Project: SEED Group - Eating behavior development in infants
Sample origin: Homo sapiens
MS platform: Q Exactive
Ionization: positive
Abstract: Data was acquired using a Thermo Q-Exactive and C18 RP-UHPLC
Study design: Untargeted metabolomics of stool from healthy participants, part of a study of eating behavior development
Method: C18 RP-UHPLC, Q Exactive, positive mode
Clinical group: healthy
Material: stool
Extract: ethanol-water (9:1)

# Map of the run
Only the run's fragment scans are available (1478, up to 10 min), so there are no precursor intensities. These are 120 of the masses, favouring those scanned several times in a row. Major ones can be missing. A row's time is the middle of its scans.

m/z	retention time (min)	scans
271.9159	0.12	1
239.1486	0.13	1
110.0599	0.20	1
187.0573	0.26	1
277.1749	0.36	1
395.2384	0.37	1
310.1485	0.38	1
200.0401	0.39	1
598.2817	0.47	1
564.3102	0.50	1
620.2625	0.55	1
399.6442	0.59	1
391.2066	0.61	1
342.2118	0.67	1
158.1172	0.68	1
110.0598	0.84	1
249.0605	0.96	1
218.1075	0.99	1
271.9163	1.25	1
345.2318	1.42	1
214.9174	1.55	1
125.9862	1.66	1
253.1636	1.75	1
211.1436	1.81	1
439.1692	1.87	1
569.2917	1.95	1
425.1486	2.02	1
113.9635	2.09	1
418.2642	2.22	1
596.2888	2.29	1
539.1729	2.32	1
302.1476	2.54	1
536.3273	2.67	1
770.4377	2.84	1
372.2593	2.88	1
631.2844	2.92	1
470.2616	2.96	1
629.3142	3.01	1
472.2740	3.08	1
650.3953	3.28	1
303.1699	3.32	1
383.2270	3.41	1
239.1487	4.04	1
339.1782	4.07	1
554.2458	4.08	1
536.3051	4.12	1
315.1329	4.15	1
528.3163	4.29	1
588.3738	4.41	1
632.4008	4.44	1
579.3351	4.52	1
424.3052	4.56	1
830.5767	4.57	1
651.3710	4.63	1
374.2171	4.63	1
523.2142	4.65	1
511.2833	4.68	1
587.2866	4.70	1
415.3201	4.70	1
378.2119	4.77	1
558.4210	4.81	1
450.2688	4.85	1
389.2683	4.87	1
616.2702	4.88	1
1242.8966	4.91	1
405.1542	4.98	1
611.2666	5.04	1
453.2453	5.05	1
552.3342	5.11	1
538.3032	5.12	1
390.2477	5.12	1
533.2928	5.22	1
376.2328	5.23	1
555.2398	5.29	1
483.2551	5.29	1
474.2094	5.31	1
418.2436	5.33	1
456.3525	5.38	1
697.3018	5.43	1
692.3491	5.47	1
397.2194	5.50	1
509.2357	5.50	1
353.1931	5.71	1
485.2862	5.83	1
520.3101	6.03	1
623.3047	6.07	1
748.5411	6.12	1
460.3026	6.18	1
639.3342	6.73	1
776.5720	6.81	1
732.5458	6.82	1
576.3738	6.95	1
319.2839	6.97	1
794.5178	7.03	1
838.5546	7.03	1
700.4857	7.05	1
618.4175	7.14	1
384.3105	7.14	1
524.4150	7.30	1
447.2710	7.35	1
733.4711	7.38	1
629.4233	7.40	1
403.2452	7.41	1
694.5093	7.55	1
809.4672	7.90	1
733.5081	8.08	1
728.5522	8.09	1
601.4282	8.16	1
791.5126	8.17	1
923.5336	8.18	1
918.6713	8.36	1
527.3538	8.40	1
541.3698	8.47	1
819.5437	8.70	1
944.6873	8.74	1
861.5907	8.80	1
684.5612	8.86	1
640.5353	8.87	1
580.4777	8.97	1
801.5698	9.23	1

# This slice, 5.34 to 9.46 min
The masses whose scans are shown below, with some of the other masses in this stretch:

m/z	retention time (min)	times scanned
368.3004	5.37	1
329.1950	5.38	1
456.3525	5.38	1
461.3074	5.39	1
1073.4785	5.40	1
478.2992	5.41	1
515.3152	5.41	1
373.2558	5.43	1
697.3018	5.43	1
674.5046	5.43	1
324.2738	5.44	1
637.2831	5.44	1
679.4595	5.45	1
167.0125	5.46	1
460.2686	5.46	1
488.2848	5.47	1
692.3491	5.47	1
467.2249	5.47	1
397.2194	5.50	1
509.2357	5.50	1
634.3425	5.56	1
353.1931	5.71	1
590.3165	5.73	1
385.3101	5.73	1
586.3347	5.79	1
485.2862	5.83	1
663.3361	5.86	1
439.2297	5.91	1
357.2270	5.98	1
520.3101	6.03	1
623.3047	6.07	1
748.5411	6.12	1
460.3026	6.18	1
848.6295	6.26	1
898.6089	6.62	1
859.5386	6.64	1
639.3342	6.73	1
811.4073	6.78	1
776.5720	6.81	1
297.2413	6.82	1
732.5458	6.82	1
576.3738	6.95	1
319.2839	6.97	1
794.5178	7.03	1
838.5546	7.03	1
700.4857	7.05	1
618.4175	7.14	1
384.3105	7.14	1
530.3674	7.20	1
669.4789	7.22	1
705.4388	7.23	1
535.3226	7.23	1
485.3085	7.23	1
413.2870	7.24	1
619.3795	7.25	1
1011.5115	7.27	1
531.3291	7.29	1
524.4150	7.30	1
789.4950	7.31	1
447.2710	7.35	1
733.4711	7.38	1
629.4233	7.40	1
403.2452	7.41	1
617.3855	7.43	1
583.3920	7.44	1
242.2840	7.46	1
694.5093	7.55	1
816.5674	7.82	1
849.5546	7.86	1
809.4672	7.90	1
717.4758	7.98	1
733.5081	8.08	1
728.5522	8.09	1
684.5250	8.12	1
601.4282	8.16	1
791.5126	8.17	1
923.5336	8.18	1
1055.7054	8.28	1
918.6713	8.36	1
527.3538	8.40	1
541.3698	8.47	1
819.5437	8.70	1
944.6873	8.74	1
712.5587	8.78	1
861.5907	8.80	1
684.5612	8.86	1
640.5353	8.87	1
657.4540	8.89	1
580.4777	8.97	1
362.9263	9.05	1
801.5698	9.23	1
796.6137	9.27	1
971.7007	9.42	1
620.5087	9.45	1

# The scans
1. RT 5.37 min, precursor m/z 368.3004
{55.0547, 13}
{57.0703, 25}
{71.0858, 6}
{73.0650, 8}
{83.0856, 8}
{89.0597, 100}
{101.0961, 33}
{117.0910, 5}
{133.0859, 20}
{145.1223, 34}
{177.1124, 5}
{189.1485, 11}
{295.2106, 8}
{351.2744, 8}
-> Tentatively CCCCOCCOCCOCCOCCOCCOCCCC (C18H38O6, [M+NH4]+). Class: Organooxygen compounds.
Assigned peaks: 55.0547 C4H7+; 57.0703 C4H9+; 71.0858 C5H11+; 73.0650 C4H9O+; 83.0856 C6H11+; 89.0597 C4H9O2+; 101.0961 C6H13O+; 117.0910 C6H13O2+; 145.1223 C8H17O2+; 177.1124 C8H17O4+; 189.1485 C10H21O3+; 295.2106 C14H31O6+ loss of C4H11N; 351.2744 C18H39O6+ loss of NH3
Candidates for C18H38O6 [M+NH4]+, with the chance of each: CCCCOCCOCCOCCOCCOCCOCCCC (0.68); none of these (0.32)

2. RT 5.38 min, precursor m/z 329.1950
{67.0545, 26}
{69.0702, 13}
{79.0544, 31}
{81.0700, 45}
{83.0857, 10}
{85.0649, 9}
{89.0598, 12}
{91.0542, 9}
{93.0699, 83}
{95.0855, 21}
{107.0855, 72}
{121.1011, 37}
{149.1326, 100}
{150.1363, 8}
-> Likely formula C17H28O6 ([M+H]+, ion C17H29O6+). Class: Carboxylic acids and derivatives.
Assigned peaks: 67.0545 C5H7+; 69.0702 C5H9+; 79.0544 C6H7+; 81.0700 C6H9+; 83.0857 C6H11+; 85.0649 C5H9O+; 89.0598 C4H9O2+; 91.0542 C7H7+; 93.0699 C7H9+; 95.0855 C7H11+; 107.0855 C8H11+; 121.1011 C9H13+; 149.1326 C11H17+ loss of C6H12O6

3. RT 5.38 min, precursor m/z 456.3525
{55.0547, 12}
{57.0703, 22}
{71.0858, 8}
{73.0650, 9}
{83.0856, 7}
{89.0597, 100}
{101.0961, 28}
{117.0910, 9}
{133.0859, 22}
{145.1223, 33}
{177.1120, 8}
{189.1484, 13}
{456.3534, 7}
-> Tentatively CCCCOCCOCCOCCOCCOCCOCCOCCOCCCC (C22H46O8, [M+NH4]+). Class: Organooxygen compounds.
Assigned peaks: 55.0547 C4H7+; 57.0703 C4H9+; 71.0858 C5H11+; 73.0650 C4H9O+; 83.0856 C6H11+; 89.0597 C4H9O2+; 101.0961 C6H13O+; 117.0910 C6H13O2+; 145.1223 C8H17O2+; 177.1120 C8H17O4+; 189.1484 C10H21O3+; 456.3534 C22H50NO8+ precursor
Candidates for C22H46O8 [M+NH4]+, with the chance of each: CCCCOCCOCCOCCOCCOCCOCCOCCOCCCC (0.64); none of these (0.36)

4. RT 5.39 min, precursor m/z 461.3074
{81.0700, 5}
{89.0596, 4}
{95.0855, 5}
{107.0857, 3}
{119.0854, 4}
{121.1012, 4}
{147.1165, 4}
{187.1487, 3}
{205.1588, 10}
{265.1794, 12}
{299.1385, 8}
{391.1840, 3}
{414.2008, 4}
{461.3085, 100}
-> Elutes with scan 3, and together they fit one molecule, C22H46O8, as [M+NH4]+ there and [M+Na]+ here. So this ion is probably C22H46NaO8+.
Assigned peaks: 81.0700 C6H9+; 89.0596 C4H9O2+; 95.0855 C7H11+; 107.0857 C8H11+; 119.0854 C9H11+; 121.1012 C9H13+; 147.1165 C11H15+; 187.1487 C14H19+; 205.1588 C14H21O+; 461.3085 C22H46NaO8+ precursor

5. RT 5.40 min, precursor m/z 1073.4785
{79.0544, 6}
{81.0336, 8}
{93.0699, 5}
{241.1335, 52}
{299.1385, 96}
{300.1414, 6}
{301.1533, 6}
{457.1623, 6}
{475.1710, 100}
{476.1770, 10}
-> Low-mass fragments fit 81.0336 C5H5O+, 79.0544 C6H7+.

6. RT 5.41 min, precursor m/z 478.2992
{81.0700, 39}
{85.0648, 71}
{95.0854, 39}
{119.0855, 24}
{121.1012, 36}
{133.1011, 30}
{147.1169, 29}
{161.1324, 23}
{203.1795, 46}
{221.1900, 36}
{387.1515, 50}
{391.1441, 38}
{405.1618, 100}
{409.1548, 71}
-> Ion formula probably C23H44NO9+. A better scan would help confirm this.
Assigned peaks: 81.0700 C6H9+; 85.0648 C5H9O+; 95.0854 C7H11+; 119.0855 C9H11+; 121.1012 C9H13+; 147.1169 C11H15+; 161.1324 C12H17+; 203.1795 C15H23+; 221.1900 C15H25O+

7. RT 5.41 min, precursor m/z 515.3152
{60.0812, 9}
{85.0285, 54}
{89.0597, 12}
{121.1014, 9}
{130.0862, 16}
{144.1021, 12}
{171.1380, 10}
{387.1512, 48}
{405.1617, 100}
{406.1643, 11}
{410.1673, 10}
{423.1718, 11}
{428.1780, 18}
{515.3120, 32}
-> Low-mass fragments fit 171.1380 C10H19O2+, 144.1021 C7H14NO2+, 130.0862 C6H12NO2+, 121.1014 C9H13+, 89.0597 C4H9O2+, 85.0285 C4H5O2+, 60.0812 C3H10N+. Commonly read as 85.0285 (the acylcarnitine marker), though other structures fit.

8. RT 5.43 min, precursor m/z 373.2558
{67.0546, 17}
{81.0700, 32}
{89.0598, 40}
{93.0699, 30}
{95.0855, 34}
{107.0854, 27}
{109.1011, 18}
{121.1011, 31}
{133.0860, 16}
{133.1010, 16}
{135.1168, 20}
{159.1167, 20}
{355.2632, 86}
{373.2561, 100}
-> Comes out with scan 1, and the two masses fit one molecule, C18H38O6, as [M+NH4]+ there and [M+Na]+ here. Without that clue: Low-mass fragments fit 159.1167 C12H15+, 135.1168 C10H15+, 121.1011 C9H13+, 109.1011 C8H13+, 107.0854 C8H11+, 95.0855 C7H11+, 93.0699 C7H9+, 89.0598 C4H9O2+, 81.0700 C6H9+, 67.0546 C5H7+. Commonly read as 89.0598 (polyethylene glycol unit), though other structures fit.

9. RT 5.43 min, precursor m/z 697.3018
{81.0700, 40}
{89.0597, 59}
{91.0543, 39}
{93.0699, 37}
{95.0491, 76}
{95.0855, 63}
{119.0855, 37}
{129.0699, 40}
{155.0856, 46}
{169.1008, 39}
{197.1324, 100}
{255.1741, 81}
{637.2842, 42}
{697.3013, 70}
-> Ranked ion formulas (unconfirmed): C29H49N2O17+, score 0.58; C27H54O18P+, score 0.11. If C29H49N2O17+: assigned ions: 637.2842 C27H45N2O15+, 255.1741 C18H23O+, 197.1324 C15H17+, 169.1008 C13H13+, 155.0856 C12H11+, 129.0699 C10H9+, 119.0855 C9H11+, 95.0855 C7H11+, 95.0491 C6H7O+, 93.0699 C7H9+, 91.0543 C7H7+, 89.0597 C4H9O2+, 81.0700 C6H9+.

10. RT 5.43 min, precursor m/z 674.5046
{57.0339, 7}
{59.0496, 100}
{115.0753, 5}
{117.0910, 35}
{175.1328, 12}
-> [M+NH4]+ of C33H68O12: PPG (11), CC(O)COC(C)COC(C)COC(C)COC(C)COC(C)COC(C)COC(C)COC(C)COC(C)COC(C)CO. Class: Organooxygen compounds.
Assigned peaks: 57.0339 C3H5O+; 59.0496 C3H7O+; 115.0753 C6H11O2+; 117.0910 C6H13O2+; 175.1328 C9H19O3+
Candidates for C33H68O12 [M+NH4]+, with the chance of each: PPG (11), CC(O)COC(C)COC(C)COC(C)COC(C)COC(C)COC(C)COC(C)COC(C)COC(C)COC(C)CO (0.94); none of these (0.06)

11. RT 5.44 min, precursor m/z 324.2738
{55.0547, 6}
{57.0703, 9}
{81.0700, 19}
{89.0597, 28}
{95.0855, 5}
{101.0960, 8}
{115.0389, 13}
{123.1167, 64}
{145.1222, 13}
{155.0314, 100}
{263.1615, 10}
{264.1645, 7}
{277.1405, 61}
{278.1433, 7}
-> The ion is C16H38NO5+. A better scan would help confirm this.

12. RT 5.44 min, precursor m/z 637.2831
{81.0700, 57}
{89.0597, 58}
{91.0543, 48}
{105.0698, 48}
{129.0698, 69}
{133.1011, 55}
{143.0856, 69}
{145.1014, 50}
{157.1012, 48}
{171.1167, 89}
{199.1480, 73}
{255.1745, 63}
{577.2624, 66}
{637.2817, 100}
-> Ion formula probably C30H46NaO13+.
Assigned peaks: 81.0700 C6H9+; 89.0597 C4H9O2+; 91.0543 C7H7+; 105.0698 C8H9+; 129.0698 C10H9+; 143.0856 C11H11+; 145.1014 C11H13+; 157.1012 C12H13+; 171.1167 C13H15+; 199.1480 C15H19+; 255.1745 C18H23O+; 577.2624 C28H42NaO11+ loss of C2H4O2; 637.2817 C30H46NaO13+ precursor

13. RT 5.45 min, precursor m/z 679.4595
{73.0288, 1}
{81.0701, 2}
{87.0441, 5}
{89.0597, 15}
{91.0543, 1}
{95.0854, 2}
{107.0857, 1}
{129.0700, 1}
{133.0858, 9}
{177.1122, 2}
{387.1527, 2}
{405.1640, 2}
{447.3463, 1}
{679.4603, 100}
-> Comes out with scan 10, and the two masses fit one molecule, C33H68O12, as [M+NH4]+ there and [M+Na]+ here. Likely PPG (11), CC(O)COC(C)COC(C)COC(C)COC(C)COC(C)COC(C)COC(C)COC(C)COC(C)COC(C)CO (C33H68O12, [M+Na]+). Class: Organooxygen compounds. This ion alone may not settle the call.
Assigned peaks: 73.0288 C3H5O2+; 81.0701 C6H9+; 87.0441 C4H7O2+; 89.0597 C4H9O2+ from *COC(C)CO; 91.0543 C7H7+; 95.0854 C7H11+; 107.0857 C8H11+; 129.0700 C10H9+; 177.1122 C8H17O4+; 679.4603 C33H68NaO12+ precursor

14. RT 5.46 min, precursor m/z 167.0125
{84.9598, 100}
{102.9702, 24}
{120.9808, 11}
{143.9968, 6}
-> Reads as calcium adduct ion (CaC5H7N2O2+).

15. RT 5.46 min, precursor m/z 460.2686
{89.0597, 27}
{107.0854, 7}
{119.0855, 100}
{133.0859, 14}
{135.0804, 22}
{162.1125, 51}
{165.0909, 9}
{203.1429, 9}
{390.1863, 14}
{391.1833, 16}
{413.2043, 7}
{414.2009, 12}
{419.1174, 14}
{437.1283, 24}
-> Ion formula probably C27H34N5O2+. A better scan would help confirm this.
Assigned peaks: 107.0854 C8H11+; 119.0855 C9H11+; 135.0804 C9H11O+; 165.0909 C10H13O2+; 203.1429 C14H19O+
Candidates for C27H33N5O2 [M+H]+, with the chance of each: CN1CCC(N2CCN(C(=O)C(NC(=O)c3ccc4cc[nH]c4c3)c3ccccc3)CC2)CC1 (0.22); none of these (0.78)

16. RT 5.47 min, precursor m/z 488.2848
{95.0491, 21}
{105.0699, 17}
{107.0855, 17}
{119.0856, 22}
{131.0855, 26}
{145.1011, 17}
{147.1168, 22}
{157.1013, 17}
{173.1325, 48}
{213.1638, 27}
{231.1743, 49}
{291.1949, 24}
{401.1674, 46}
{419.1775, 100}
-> Likely formula C24H38O9 ([M+NH4]+, ion C24H42NO9+).
Assigned peaks: 95.0491 C6H7O+; 105.0699 C8H9+; 107.0855 C8H11+; 119.0856 C9H11+; 131.0855 C10H11+; 145.1011 C11H13+; 147.1168 C11H15+; 157.1013 C12H13+; 173.1325 C13H17+; 213.1638 C16H21+; 231.1743 C16H23O+; 291.1949 C18H27O3+ loss of C6H15NO6

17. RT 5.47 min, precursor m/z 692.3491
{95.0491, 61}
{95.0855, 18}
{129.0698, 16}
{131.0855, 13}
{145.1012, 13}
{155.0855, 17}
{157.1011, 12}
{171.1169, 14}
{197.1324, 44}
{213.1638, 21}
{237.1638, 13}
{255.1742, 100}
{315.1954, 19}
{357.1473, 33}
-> Ranked ion formulas (unconfirmed): C32H54NO15+, score 0.55. If right, neutral C32H50O15, [M+NH4]+. If C32H54NO15+: peaks explained: 357.1473 C24H21O3+, 315.1954 C20H27O3+, 255.1742 C18H23O+, 237.1638 C18H21+, 213.1638 C16H21+, 197.1324 C15H17+, 171.1169 C13H15+, 157.1011 C12H13+, 155.0855 C12H11+, 145.1012 C11H13+, 131.0855 C10H11+, 129.0698 C10H9+, 95.0855 C7H11+, 95.0491 C6H7O+.

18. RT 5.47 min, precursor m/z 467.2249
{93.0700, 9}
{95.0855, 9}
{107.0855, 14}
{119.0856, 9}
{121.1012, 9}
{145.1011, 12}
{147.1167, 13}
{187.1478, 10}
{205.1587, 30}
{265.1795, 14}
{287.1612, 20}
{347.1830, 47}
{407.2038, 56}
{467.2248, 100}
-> Likely formula C22H36O9 ([M+Na]+, ion C22H36NaO9+).
Assigned peaks: 93.0700 C7H9+; 95.0855 C7H11+; 107.0855 C8H11+; 119.0856 C9H11+; 121.1012 C9H13+; 145.1011 C11H13+; 147.1167 C11H15+; 187.1478 C14H19+; 205.1587 C14H21O+; 265.1795 C16H25O3+; 287.1612 C16H24NaO3+ loss of C6H12O6; 347.1830 C18H28NaO5+ loss of C4H8O4; 407.2038 C20H32NaO7+ loss of C2H4O2; 467.2248 C22H36NaO9+ precursor

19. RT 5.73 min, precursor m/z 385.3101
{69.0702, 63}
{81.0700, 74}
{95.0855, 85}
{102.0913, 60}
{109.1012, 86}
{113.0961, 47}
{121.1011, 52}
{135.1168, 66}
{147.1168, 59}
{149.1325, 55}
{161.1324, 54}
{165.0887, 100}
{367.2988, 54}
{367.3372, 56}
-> Ion formula probably C26H41O2+. Class: Steroids and steroid derivatives.
Assigned peaks: 69.0702 C5H9+; 81.0700 C6H9+; 95.0855 C7H11+; 109.1012 C8H13+; 113.0961 C7H13O+; 121.1011 C9H13+; 135.1168 C10H15+; 147.1168 C11H15+; 149.1325 C11H17+; 161.1324 C12H17+; 367.2988 C26H39O+ loss of H2O
Candidates, with the chance of each: CC(CCCCC(=O)O)C1CCC2C3CC=C4CC(O)CCC4(C)C3CCC12C as [M+H-H2O]+ (0.06); CC(CC(C)C1CCC2C3C(O)C(C)C4CC(O)CCC4(C)C3CCC12C)C(=O)O as [M+H-2H2O]+ (0.03); CCC(CC(C)C1CCC2C3C(O)CC4CC(O)CCC4(C)C3CCC12C)C(=O)O as [M+H-2H2O]+ (0.03); none of these (0.88)

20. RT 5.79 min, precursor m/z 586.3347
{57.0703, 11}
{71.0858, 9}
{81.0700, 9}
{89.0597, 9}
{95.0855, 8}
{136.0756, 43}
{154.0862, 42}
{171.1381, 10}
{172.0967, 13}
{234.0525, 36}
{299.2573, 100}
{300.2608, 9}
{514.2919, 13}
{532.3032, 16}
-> Mass differences fit 3 H2O to 532.3032. Low-mass fragments fit 172.0967 C8H14NO3+, 171.1381 C10H19O2+, 154.0862 C8H12NO2+, 136.0756 C8H10NO+, 95.0855 C7H11+, 89.0597 C4H9O2+, 81.0700 C6H9+, 71.0858 C5H11+, 57.0703 C4H9+. Commonly read as 136.0756 (tyrosine immonium), though other structures fit. Ranked ion formulas (unconfirmed): C26H53NO11P+, score 0.36; C31H49NNaO8+, score 0.09.

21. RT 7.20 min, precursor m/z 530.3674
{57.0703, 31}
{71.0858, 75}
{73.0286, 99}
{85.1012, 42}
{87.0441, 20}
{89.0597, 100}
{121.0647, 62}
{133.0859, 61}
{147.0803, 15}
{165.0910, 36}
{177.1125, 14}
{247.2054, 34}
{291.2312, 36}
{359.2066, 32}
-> [M+NH4]+ of C28H48O8; a weak lead is CCCCCCCCc1ccc(OCCOCCOCCOCCOCCOCCOCC=O)cc1 or something close to it.
Assigned peaks: 57.0703 C4H9+; 71.0858 C5H11+; 73.0286 C3H5O2+; 85.1012 C6H13+; 87.0441 C4H7O2+; 121.0647 C8H9O+; 147.0803 C10H11O+; 165.0910 C10H13O2+; 247.2054 C17H27O+; 291.2312 C19H31O2+; 359.2066 C18H31O7+ loss of C10H21NO

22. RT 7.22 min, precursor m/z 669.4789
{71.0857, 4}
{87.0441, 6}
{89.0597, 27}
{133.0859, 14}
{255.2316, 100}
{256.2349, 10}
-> Low-mass fragments fit 89.0597 C4H9O2+, 87.0441 C4H7O2+. Commonly read as 89.0597 (polyethylene glycol unit), though other structures fit. Ranked ion formulas (unconfirmed): C34H69O12+, score 0.15.

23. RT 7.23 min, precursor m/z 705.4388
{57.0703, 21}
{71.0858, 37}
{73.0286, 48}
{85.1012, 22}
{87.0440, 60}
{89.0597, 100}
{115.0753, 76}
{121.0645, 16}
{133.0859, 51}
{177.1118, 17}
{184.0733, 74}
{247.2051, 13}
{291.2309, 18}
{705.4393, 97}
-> Low-mass fragments fit 121.0645 C8H9O+, 115.0753 C6H11O2+, 89.0597 C4H9O2+, 87.0440 C4H7O2+, 85.1012 C6H13+, 73.0286 C3H5O2+, 71.0858 C5H11+, 57.0703 C4H9+. Commonly read as 89.0597 (polyethylene glycol unit), though other structures fit.

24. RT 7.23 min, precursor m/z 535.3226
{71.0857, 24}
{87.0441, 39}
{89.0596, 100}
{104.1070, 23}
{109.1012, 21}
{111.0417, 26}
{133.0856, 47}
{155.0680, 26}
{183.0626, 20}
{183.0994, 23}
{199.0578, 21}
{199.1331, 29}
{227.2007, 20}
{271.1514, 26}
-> Comes out with scan 21, and together they fit one molecule, C28H48O8, as [M+NH4]+ there and [M+Na]+ here. So this ion is probably C28H48NaO8+.
Assigned peaks: 71.0857 C5H11+; 87.0441 C4H7O2+; 109.1012 C8H13+; 111.0417 C4H8NaO2+; 155.0680 C6H12NaO3+; 183.0626 C7H12NaO4+; 183.0994 C8H16NaO3+; 199.0578 C7H12NaO5+; 199.1331 C11H19O3+; 227.2007 C14H27O2+; 271.1514 C12H24NaO5+

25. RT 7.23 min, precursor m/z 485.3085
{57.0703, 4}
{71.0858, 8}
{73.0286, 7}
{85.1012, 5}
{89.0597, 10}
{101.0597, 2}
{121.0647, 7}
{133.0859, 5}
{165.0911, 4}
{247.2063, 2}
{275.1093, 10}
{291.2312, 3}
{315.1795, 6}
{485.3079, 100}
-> Likely formula C24H46O8 ([M+Na]+, ion C24H46NaO8+). A better scan would help confirm this.
Assigned peaks: 57.0703 C4H9+; 71.0858 C5H11+; 73.0286 C3H5O2+; 85.1012 C6H13+; 89.0597 C4H9O2+; 101.0597 C5H9O2+; 121.0647 C8H9O+; 165.0911 C10H13O2+; 247.2063 C17H27O+; 275.1093 C10H20NaO7+; 315.1795 C16H27O6+; 485.3079 C24H46NaO8+ precursor
Candidates for C24H46O8 [M+Na]+, with the chance of each: CCCCCCCCCCCCCC(=O)OCCOCCOCCOCCOCC(=O)O (in silico) (0.17); none of these (0.83)

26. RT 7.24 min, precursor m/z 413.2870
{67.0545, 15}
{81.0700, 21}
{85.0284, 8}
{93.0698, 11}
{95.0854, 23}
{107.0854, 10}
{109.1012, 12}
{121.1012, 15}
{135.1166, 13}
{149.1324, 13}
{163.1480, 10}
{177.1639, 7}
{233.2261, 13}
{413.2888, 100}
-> Ion formula probably C23H41O6+.
Assigned peaks: 67.0545 C5H7+; 81.0700 C6H9+; 85.0284 C4H5O2+; 93.0698 C7H9+; 95.0854 C7H11+; 107.0854 C8H11+; 109.1012 C8H13+; 121.1012 C9H13+; 135.1166 C10H15+; 149.1324 C11H17+; 163.1480 C12H19+; 177.1639 C13H21+; 233.2261 C17H29+ loss of C6H12O6; 413.2888 C23H41O6+ precursor
Candidates for C23H40O6 [M+H]+, with the chance of each: 2,4-diacetyloxyheptadec-16-enyl acetate, C=CCCCCCCCCCCCC(CC(COC(C)=O)OC(C)=O)OC(C)=O (0.22); none of these (0.78)

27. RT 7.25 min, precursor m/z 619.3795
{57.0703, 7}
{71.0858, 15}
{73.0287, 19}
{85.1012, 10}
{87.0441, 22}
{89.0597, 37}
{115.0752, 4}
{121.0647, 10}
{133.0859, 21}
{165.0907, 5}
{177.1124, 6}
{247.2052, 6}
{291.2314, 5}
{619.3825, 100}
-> Low-mass fragments fit 121.0647 C8H9O+, 115.0752 C6H11O2+, 89.0597 C4H9O2+, 87.0441 C4H7O2+, 85.1012 C6H13+, 73.0287 C3H5O2+, 71.0858 C5H11+, 57.0703 C4H9+. Commonly read as 89.0597 (polyethylene glycol unit), though other structures fit. Ranked ion formulas (unconfirmed): C30H55N2O11+, score 0.24.

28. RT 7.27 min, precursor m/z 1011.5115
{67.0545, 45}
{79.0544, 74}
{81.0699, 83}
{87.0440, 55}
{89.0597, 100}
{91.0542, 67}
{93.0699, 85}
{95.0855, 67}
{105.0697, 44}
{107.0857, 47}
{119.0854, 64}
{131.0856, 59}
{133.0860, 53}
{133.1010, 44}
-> Ion formula probably C49H80NaO20+. This ion alone may not settle the call.
Assigned peaks: 67.0545 C5H7+; 79.0544 C6H7+; 81.0699 C6H9+; 87.0440 C4H7O2+; 89.0597 C4H9O2+; 91.0542 C7H7+; 93.0699 C7H9+; 95.0855 C7H11+; 105.0697 C8H9+; 107.0857 C8H11+; 119.0854 C9H11+; 131.0856 C10H11+

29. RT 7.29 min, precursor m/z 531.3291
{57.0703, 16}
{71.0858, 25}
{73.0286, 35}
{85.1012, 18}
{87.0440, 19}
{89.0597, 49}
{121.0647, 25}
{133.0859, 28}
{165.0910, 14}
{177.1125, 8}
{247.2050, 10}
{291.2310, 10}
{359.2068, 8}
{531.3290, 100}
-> Low-mass fragments fit 121.0647 C8H9O+, 89.0597 C4H9O2+, 87.0440 C4H7O2+, 85.1012 C6H13+, 73.0286 C3H5O2+, 71.0858 C5H11+, 57.0703 C4H9+. Commonly read as 89.0597 (polyethylene glycol unit), though other structures fit. Ranked ion formulas (unconfirmed): C31H47O7+, score 0.27.

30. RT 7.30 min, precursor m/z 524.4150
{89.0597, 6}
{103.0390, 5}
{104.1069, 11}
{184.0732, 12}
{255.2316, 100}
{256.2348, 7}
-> Ranked ion formulas (unconfirmed): C27H58NO8+, score 0.88. If C27H58NO8+: fragment formulas: 255.2316 C16H31O2+, 103.0390 C4H7O3+.

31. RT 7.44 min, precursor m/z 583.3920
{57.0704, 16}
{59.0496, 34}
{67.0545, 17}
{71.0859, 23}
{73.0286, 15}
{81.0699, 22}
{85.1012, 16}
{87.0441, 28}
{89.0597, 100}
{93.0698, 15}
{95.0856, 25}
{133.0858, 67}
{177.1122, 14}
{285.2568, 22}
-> Low-mass fragments fit 95.0856 C7H11+, 93.0698 C7H9+, 89.0597 C4H9O2+, 87.0441 C4H7O2+, 85.1012 C6H13+, 81.0699 C6H9+, 73.0286 C3H5O2+, 71.0859 C5H11+, 67.0545 C5H7+, 59.0496 C3H7O+, 57.0704 C4H9+. Commonly read as 89.0597 (polyethylene glycol unit), though other structures fit. Ranked ion formulas (unconfirmed): C31H55N2O8+, score 0.08.

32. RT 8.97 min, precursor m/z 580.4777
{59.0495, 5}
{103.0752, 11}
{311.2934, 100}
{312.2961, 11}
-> [M+NH4]+ of C31H62O8; probably CCCCCCCCCCCCCCCCCC(=O)OCCOCCOCCOCCOCCOCCOC or a near isomer. Class: Fatty Acyls.
Assigned peaks: 59.0495 C3H7O+; 103.0752 C5H11O2+; 311.2934 C20H39O2+

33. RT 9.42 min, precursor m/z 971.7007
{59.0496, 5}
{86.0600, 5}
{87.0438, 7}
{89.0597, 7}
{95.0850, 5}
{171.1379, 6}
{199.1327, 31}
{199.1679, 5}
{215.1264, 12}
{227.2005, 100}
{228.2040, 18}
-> Low-mass fragments fit 171.1379 C10H19O2+, 89.0597 C4H9O2+, 87.0438 C4H7O2+, 86.0600 C4H8NO+, 59.0496 C3H7O+.

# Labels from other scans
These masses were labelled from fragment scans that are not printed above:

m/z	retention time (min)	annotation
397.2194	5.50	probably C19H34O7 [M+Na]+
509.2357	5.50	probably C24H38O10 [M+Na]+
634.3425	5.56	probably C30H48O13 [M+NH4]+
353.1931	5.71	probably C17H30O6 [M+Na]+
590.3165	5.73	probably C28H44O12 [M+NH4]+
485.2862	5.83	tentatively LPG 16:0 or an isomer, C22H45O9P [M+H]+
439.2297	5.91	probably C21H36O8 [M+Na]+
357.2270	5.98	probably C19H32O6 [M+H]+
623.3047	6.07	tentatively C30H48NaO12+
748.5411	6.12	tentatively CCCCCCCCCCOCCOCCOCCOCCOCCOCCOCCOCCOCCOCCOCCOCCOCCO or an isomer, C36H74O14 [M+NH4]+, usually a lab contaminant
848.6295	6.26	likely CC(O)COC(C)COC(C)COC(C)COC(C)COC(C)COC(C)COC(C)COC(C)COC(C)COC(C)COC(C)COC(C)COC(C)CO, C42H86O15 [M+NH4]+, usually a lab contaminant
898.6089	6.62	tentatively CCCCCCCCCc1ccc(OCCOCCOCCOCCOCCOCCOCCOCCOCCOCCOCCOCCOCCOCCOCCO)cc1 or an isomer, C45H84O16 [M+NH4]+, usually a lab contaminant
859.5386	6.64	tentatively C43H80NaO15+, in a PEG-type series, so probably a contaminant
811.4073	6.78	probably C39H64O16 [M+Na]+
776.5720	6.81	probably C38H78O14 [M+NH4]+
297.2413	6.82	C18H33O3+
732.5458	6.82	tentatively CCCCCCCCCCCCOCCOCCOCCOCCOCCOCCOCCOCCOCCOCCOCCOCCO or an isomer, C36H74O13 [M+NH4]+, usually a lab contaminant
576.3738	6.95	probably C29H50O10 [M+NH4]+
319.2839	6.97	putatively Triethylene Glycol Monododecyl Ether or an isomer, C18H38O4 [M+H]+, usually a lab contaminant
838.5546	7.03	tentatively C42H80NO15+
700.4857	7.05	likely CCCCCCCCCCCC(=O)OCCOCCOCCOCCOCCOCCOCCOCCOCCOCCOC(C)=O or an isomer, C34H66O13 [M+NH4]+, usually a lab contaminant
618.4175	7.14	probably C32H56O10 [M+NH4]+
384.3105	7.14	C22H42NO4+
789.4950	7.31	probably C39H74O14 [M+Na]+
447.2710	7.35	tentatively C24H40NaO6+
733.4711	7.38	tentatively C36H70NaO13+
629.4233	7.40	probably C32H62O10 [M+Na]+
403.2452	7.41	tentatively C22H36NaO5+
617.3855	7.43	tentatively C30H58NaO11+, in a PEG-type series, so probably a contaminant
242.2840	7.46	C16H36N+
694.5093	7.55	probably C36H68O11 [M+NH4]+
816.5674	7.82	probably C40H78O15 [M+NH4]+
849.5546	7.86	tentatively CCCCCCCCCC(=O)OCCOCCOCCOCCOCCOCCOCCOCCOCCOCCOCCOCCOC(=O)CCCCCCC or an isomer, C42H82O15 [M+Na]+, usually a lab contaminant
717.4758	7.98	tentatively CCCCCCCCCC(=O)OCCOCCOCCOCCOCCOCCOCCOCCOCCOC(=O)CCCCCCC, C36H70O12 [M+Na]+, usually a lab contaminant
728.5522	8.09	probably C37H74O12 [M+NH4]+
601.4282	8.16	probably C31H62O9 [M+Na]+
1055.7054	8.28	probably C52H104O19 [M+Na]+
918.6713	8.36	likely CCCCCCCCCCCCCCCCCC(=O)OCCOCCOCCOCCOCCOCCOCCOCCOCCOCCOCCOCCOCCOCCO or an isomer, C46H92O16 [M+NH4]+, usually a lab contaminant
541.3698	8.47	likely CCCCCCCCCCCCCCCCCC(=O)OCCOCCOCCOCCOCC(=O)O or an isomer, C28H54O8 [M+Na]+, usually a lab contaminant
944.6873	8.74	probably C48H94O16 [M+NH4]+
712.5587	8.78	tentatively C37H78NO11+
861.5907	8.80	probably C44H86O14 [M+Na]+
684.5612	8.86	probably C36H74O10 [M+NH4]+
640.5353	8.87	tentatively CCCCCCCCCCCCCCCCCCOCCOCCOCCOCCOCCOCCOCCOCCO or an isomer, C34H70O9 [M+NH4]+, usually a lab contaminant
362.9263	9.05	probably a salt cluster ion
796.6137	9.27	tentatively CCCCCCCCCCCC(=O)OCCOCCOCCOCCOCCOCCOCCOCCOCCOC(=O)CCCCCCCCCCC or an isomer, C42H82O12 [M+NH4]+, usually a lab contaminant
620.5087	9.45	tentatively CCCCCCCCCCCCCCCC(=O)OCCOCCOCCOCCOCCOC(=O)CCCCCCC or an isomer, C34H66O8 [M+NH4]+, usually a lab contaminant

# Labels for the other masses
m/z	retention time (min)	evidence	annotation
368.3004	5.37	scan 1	tentatively CCCCOCCOCCOCCOCCOCCOCCCC, C18H38O6 [M+NH4]+, usually a lab contaminant
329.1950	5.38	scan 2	probably C17H28O6 [M+H]+
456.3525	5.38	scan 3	tentatively CCCCOCCOCCOCCOCCOCCOCCOCCOCCCC, C22H46O8 [M+NH4]+, usually a lab contaminant
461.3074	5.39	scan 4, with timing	probably [M+Na]+ of the molecule that gives 456.3525 (tentatively CCCCOCCOCCOCCOCCOCCOCCOCCOCCCC), usually a lab contaminant
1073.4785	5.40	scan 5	unlabelled
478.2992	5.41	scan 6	tentatively C23H44NO9+
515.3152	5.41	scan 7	unlabelled
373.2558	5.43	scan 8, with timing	probably [M+Na]+ of the molecule that gives 368.3004 (tentatively CCCCOCCOCCOCCOCCOCCOCCCC), usually a lab contaminant
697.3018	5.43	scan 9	unlabelled
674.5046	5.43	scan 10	PPG (11), C33H68O12 [M+NH4]+, usually a lab contaminant
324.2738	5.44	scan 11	probably C16H38NO5+
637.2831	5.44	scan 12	tentatively C30H46NaO13+
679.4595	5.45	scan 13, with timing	probably [M+Na]+ of the molecule that gives 674.5046 (PPG (11)), usually a lab contaminant
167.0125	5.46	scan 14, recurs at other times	probably a calcium adduct ion (perhaps background, or a peak's tail)
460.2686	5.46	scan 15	tentatively C27H34N5O2+
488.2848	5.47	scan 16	probably C24H38O9 [M+NH4]+
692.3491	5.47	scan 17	unlabelled
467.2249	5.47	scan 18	probably C22H36O9 [M+Na]+
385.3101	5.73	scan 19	tentatively C26H41O2+
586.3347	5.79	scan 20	unlabelled
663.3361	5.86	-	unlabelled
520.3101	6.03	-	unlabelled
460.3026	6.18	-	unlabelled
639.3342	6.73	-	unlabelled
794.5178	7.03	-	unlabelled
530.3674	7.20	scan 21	tentatively CCCCCCCCc1ccc(OCCOCCOCCOCCOCCOCCOCC=O)cc1 or an isomer, C28H48O8 [M+NH4]+, usually a lab contaminant
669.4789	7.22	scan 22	unlabelled
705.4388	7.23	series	probably an ethoxylated polymer, in a series 44.026 Da apart in neutral mass
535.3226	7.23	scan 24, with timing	probably [M+Na]+ of the molecule that gives 530.3674 (tentatively CCCCCCCCc1ccc(OCCOCCOCCOCCOCCOCCOCC=O)cc1 or an isomer), usually a lab contaminant
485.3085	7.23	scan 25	probably C24H46O8 [M+Na]+, in a PEG-type series, so probably a contaminant
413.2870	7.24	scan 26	tentatively C23H41O6+
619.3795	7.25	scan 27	unlabelled
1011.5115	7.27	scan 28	tentatively C49H80NaO20+
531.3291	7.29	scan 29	unlabelled
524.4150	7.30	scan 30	unlabelled
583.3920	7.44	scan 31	unlabelled
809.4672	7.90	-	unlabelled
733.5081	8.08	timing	probably [M+Na]+ of the molecule that gives 728.5522 (C37H74O12)
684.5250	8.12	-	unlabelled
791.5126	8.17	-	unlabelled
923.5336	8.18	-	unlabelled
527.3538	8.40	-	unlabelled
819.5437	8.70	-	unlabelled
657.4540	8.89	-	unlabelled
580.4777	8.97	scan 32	likely CCCCCCCCCCCCCCCCCC(=O)OCCOCCOCCOCCOCCOCCOC or an isomer, C31H62O8 [M+NH4]+, usually a lab contaminant
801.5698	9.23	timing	probably [M+Na]+ of the molecule that gives 796.6137 (C42H82O12), usually a lab contaminant
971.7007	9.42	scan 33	unlabelled

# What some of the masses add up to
- At 5.37 min, 2 masses probably come from one molecule, tentatively CCCCOCCOCCOCCOCCOCCOCCCC (C18H38O6), usually a lab contaminant: 368.3004 [M+NH4]+ and 373.2558 [M+Na]+.
- At 5.38 min, 2 masses probably come from one molecule, tentatively CCCCOCCOCCOCCOCCOCCOCCOCCOCCCC (C22H46O8), usually a lab contaminant: 456.3525 [M+NH4]+ and 461.3074 [M+Na]+.
- At 5.43 min, 2 masses probably come from one molecule, PPG (11) (C33H68O12), usually a lab contaminant: 674.5046 [M+NH4]+ and 679.4595 [M+Na]+.
- At 7.20 min, 2 masses probably come from one molecule, tentatively CCCCCCCCc1ccc(OCCOCCOCCOCCOCCOCCOCC=O)cc1 or an isomer (C28H48O8), usually a lab contaminant: 530.3674 [M+NH4]+ and 535.3226 [M+Na]+.
- At 8.09 min, 2 masses probably come from one molecule, C37H74O12: 728.5522 [M+NH4]+ and 733.5081 [M+Na]+.
- At 9.27 min, 2 masses probably come from one molecule, tentatively CCCCCCCCCCCC(=O)OCCOCCOCCOCCOCCOCCOCCOCCOCCOC(=O)CCCCCCCCCCC or an isomer (C42H82O12), usually a lab contaminant: 796.6137 [M+NH4]+ and 801.5698 [M+Na]+.